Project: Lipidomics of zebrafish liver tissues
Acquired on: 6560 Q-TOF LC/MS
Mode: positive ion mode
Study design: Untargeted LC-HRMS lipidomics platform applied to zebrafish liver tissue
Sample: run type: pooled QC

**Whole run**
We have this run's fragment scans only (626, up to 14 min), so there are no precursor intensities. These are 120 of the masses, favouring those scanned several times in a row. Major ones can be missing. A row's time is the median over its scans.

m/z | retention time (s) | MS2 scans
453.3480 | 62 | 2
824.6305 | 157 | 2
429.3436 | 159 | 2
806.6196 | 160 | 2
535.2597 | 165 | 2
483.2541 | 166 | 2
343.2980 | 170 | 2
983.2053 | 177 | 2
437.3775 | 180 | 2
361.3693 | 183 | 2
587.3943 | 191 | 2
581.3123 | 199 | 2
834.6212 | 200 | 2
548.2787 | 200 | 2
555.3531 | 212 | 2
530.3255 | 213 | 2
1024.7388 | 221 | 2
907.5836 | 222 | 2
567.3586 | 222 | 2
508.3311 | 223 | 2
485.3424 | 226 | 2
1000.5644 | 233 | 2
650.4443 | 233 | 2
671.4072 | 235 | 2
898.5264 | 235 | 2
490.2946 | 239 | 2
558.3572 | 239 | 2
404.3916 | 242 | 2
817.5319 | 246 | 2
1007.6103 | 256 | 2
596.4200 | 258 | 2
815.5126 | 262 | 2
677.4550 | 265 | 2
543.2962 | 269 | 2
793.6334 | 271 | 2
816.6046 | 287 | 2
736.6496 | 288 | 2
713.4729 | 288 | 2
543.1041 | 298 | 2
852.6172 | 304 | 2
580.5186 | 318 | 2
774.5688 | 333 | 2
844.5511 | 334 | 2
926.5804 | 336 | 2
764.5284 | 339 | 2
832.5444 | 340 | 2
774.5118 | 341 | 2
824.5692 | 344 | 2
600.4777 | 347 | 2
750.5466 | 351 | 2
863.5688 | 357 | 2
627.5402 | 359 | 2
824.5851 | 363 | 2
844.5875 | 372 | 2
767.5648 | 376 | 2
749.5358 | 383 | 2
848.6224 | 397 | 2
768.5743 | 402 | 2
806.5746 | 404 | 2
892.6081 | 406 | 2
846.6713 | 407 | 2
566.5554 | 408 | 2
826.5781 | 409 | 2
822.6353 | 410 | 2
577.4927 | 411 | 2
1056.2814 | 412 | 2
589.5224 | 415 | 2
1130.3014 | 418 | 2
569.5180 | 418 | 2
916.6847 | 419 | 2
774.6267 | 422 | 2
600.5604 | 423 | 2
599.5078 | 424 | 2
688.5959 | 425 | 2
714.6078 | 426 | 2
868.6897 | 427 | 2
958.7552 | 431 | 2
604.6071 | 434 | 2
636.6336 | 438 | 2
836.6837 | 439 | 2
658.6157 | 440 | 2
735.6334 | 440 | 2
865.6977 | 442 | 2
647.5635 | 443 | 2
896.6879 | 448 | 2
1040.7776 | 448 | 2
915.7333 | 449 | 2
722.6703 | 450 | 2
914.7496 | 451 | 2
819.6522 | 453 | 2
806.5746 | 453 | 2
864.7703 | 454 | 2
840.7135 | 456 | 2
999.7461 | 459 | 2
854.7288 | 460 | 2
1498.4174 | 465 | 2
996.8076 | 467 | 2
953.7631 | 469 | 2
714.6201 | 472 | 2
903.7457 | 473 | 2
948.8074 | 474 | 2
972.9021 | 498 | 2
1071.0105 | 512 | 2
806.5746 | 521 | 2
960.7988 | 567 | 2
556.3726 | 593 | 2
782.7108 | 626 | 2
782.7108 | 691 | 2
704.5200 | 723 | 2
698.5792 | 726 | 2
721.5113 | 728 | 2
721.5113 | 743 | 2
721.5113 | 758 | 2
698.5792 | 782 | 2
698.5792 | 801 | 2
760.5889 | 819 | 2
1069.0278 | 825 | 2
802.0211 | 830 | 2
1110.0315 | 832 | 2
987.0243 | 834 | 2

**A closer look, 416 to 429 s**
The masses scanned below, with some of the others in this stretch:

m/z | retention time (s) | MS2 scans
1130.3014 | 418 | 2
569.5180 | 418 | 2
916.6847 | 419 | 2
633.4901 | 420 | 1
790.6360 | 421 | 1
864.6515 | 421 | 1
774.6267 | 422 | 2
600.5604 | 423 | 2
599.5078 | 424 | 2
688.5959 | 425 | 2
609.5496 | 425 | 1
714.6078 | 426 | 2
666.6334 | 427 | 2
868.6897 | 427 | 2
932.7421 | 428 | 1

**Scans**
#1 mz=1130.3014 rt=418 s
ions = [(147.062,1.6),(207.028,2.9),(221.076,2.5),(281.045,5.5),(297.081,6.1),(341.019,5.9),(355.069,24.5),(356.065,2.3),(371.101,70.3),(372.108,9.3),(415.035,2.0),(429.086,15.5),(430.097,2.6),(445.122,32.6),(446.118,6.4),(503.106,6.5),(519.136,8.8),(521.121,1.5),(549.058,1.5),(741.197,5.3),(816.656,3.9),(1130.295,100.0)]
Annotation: Likely siloxane background ion. (p = 0.95)

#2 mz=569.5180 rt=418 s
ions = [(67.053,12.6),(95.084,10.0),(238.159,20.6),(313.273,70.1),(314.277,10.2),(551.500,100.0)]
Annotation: Fragments: 551.500 C35H67O4+, 313.273 C19H37O3+. Ion C35H69O5+, likely [M+H]+ of C35H68O5; structure open. (p = 0.97) Likely class: Glycerolipids.

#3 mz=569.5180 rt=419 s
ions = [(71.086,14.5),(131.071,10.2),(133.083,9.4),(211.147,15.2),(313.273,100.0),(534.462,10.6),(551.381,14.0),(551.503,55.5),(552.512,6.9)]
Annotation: Precursor loses H2O to 551.503. Ion formula probably C35H69O5+.

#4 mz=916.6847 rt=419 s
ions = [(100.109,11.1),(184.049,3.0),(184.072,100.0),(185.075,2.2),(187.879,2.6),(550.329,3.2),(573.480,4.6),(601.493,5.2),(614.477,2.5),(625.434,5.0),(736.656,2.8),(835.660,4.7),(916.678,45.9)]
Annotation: Assigned ions: 835.660 C50H92O7P+, 625.434 C39H62O4P+, 184.072 C5H15NO4P+. Lipid: PC 46:7 (C54H94NO8P, [M+H]+). Sum composition; the individual chains are not resolved.

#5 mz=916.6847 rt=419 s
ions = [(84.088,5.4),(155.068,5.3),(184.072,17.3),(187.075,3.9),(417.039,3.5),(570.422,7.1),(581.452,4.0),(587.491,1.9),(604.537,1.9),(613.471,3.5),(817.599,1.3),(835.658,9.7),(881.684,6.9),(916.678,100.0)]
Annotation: phosphatidylcholine; PC 46:7; C54H94NO8P; [M+H]+.

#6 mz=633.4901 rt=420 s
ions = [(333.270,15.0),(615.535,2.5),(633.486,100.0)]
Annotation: Ion formula probably C37H70KO5+. This ion alone may not settle the call.

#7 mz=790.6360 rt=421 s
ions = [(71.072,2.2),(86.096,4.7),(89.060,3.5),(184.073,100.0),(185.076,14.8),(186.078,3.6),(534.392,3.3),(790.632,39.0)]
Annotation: Fragments: 184.073 C5H15NO4P+, 86.096 C5H12N+. Lipid: PC 36:0 (C44H88NO8P, [M+H]+).

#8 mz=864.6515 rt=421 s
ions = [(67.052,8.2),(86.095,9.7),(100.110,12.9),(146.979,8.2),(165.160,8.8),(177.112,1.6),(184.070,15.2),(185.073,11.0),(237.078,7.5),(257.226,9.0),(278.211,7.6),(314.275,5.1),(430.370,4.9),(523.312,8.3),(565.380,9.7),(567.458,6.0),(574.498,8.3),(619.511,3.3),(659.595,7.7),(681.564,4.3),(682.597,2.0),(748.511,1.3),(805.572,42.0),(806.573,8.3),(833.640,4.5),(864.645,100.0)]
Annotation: Precursor loses C3H9N to 805.572. Assigned product ions: 805.572 C45H83NaO8P+, 574.498 C33H69NO4P+, 565.380 C27H59NaO8P+, 257.226 C19H29+. Ion formula probably C48H92NNaO8P+. (p = 0.58)

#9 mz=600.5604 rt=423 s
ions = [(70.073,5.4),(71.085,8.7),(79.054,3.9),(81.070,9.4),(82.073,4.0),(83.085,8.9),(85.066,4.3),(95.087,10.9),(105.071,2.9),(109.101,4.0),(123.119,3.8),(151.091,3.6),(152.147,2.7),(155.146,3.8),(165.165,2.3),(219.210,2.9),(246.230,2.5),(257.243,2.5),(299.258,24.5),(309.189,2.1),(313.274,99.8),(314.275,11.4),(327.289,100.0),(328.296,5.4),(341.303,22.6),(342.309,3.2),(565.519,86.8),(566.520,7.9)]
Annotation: Assigned ions: 565.519 C36H69O4+, 327.289 C20H39O3+, 313.274 C19H37O3+, 299.258 C18H35O3+. Level 3: DG 16:0_17:0 | C36H70O5 | [M+NH4]+.

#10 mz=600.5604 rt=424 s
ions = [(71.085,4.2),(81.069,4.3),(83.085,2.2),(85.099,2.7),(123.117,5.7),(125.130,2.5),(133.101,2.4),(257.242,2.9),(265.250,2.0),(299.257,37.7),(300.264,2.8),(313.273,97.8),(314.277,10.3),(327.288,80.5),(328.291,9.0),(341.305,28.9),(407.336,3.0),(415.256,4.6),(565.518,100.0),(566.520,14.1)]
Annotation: Peaks explained: 565.518 C36H69O4+, 327.288 C20H39O3+, 313.273 C19H37O3+, 299.257 C18H35O3+. DG 33:0, C36H70O5, [M+NH4]+; diacylglycerol by its class-specific fragments.

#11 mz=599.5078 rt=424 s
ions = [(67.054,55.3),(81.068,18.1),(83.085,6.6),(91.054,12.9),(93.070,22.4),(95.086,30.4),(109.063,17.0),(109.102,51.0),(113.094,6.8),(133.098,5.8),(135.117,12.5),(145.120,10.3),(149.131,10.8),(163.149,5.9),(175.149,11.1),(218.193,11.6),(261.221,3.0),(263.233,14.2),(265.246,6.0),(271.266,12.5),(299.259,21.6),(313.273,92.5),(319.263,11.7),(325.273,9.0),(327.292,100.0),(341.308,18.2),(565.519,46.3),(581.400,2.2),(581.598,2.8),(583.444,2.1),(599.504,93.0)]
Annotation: Small ions: 109.102 C8H13+, 95.086 C7H11+, 93.070 C7H9+, 91.054 C7H7+, 67.054 C5H7+. Formula: undetermined. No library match.

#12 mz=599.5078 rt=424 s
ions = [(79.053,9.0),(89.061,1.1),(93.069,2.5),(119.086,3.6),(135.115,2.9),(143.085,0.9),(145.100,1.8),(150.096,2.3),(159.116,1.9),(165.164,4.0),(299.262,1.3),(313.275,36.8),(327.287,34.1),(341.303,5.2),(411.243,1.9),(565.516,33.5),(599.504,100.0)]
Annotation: Precursor loses H2S to 565.516. Small ions: 165.164 C12H21+, 119.086 C9H11+. Formula: undetermined. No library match.

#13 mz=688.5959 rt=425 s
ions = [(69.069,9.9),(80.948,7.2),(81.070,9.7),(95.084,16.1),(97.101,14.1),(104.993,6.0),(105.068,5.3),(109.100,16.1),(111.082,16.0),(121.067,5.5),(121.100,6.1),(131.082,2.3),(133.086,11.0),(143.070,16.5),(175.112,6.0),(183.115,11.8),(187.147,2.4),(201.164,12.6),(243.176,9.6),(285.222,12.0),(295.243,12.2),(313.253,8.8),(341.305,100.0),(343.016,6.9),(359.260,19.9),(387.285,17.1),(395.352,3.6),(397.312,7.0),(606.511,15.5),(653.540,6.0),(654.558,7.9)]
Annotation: Peaks explained: 341.305 C21H41O3+, 143.070 C7H11O3+, 109.100 C8H13+. Ion C43H78NO5+, likely [M+NH4]+ of C43H74O5; structure open. (p = 0.88) Likely class: Glycerolipids.

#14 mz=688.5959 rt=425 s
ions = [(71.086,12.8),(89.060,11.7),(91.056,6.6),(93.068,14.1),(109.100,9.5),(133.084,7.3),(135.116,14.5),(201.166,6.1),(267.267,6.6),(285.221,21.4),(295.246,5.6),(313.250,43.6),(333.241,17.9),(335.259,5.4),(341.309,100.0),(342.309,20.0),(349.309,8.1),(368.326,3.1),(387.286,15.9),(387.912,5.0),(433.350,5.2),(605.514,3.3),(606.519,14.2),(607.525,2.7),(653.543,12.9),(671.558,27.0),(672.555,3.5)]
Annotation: Fragment formulas: 671.558 C43H75O5+, 313.250 C22H33O+. Ion formula C43H78NO5+; adduct and structure open. (p = 0.98)

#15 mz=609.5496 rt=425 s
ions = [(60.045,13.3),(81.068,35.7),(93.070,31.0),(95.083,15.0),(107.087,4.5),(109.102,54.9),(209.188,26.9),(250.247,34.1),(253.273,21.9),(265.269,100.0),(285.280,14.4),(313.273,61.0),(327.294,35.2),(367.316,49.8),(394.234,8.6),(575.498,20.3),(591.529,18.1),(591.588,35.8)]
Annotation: Small ions: 93.070 C7H9+, 60.045 C2H6NO+. Formula: undetermined. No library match.

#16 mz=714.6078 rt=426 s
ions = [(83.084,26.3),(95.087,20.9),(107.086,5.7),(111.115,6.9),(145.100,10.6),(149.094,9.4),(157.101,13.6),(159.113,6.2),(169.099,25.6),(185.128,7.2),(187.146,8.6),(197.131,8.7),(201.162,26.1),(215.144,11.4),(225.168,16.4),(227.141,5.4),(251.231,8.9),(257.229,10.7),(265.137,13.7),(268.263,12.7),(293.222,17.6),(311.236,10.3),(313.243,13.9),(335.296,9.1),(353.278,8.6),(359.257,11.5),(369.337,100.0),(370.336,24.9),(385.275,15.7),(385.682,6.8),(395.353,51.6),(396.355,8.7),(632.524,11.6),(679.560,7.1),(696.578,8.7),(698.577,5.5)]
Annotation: Fragments: 395.353 C25H47O3+, 369.337 C23H45O3+. diacylglycerol; DG 42:6; C45H76O5; [M+NH4]+. Sum composition; the individual chains are not resolved.

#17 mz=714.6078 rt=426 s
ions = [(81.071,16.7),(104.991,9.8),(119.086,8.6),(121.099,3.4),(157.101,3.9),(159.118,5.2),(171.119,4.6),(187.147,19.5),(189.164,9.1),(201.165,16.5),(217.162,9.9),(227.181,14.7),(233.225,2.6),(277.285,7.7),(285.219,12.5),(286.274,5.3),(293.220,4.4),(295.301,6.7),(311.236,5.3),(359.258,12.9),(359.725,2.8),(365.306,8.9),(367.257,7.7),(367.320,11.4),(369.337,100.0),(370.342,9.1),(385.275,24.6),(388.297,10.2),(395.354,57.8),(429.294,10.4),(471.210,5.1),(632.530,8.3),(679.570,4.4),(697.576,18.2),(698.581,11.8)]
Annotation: Assigned product ions: 697.576 C45H77O5+, 369.337 C23H45O3+, 187.147 C14H19+. Ion formula C45H80NO5+; adduct and structure open. (p = 0.97)

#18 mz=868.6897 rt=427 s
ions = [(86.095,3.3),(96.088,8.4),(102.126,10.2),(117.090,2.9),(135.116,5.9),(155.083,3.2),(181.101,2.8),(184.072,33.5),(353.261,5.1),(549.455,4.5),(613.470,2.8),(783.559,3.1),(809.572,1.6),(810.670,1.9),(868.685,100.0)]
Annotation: Peaks explained: 184.072 C5H15NO4P+, 155.083 C5H16O3P+, 135.116 C10H15+. phosphatidylcholine; PC 42:3; C50H94NO8P; [M+H]+. Only the total of carbons and double bonds is known.

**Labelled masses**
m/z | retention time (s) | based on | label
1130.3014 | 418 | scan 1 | probably a siloxane background ion
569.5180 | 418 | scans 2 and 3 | probably C35H68O5 [M+H]+
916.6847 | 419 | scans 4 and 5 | PC 46:7, C54H94NO8P [M+H]+
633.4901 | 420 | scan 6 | tentatively C37H70KO5+
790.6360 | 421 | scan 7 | PC 36:0, C44H88NO8P [M+H]+
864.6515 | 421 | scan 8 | tentatively C48H92NNaO8P+
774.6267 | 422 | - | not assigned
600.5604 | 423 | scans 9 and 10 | DG 16:0_17:0, C36H70O5 [M+NH4]+
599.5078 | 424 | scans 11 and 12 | not assigned
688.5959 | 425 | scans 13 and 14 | probably C43H74O5 [M+NH4]+
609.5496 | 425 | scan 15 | not assigned
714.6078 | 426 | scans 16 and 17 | DG 42:6, C45H76O5 [M+NH4]+
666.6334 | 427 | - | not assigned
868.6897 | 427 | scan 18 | PC 42:3, C50H94NO8P [M+H]+
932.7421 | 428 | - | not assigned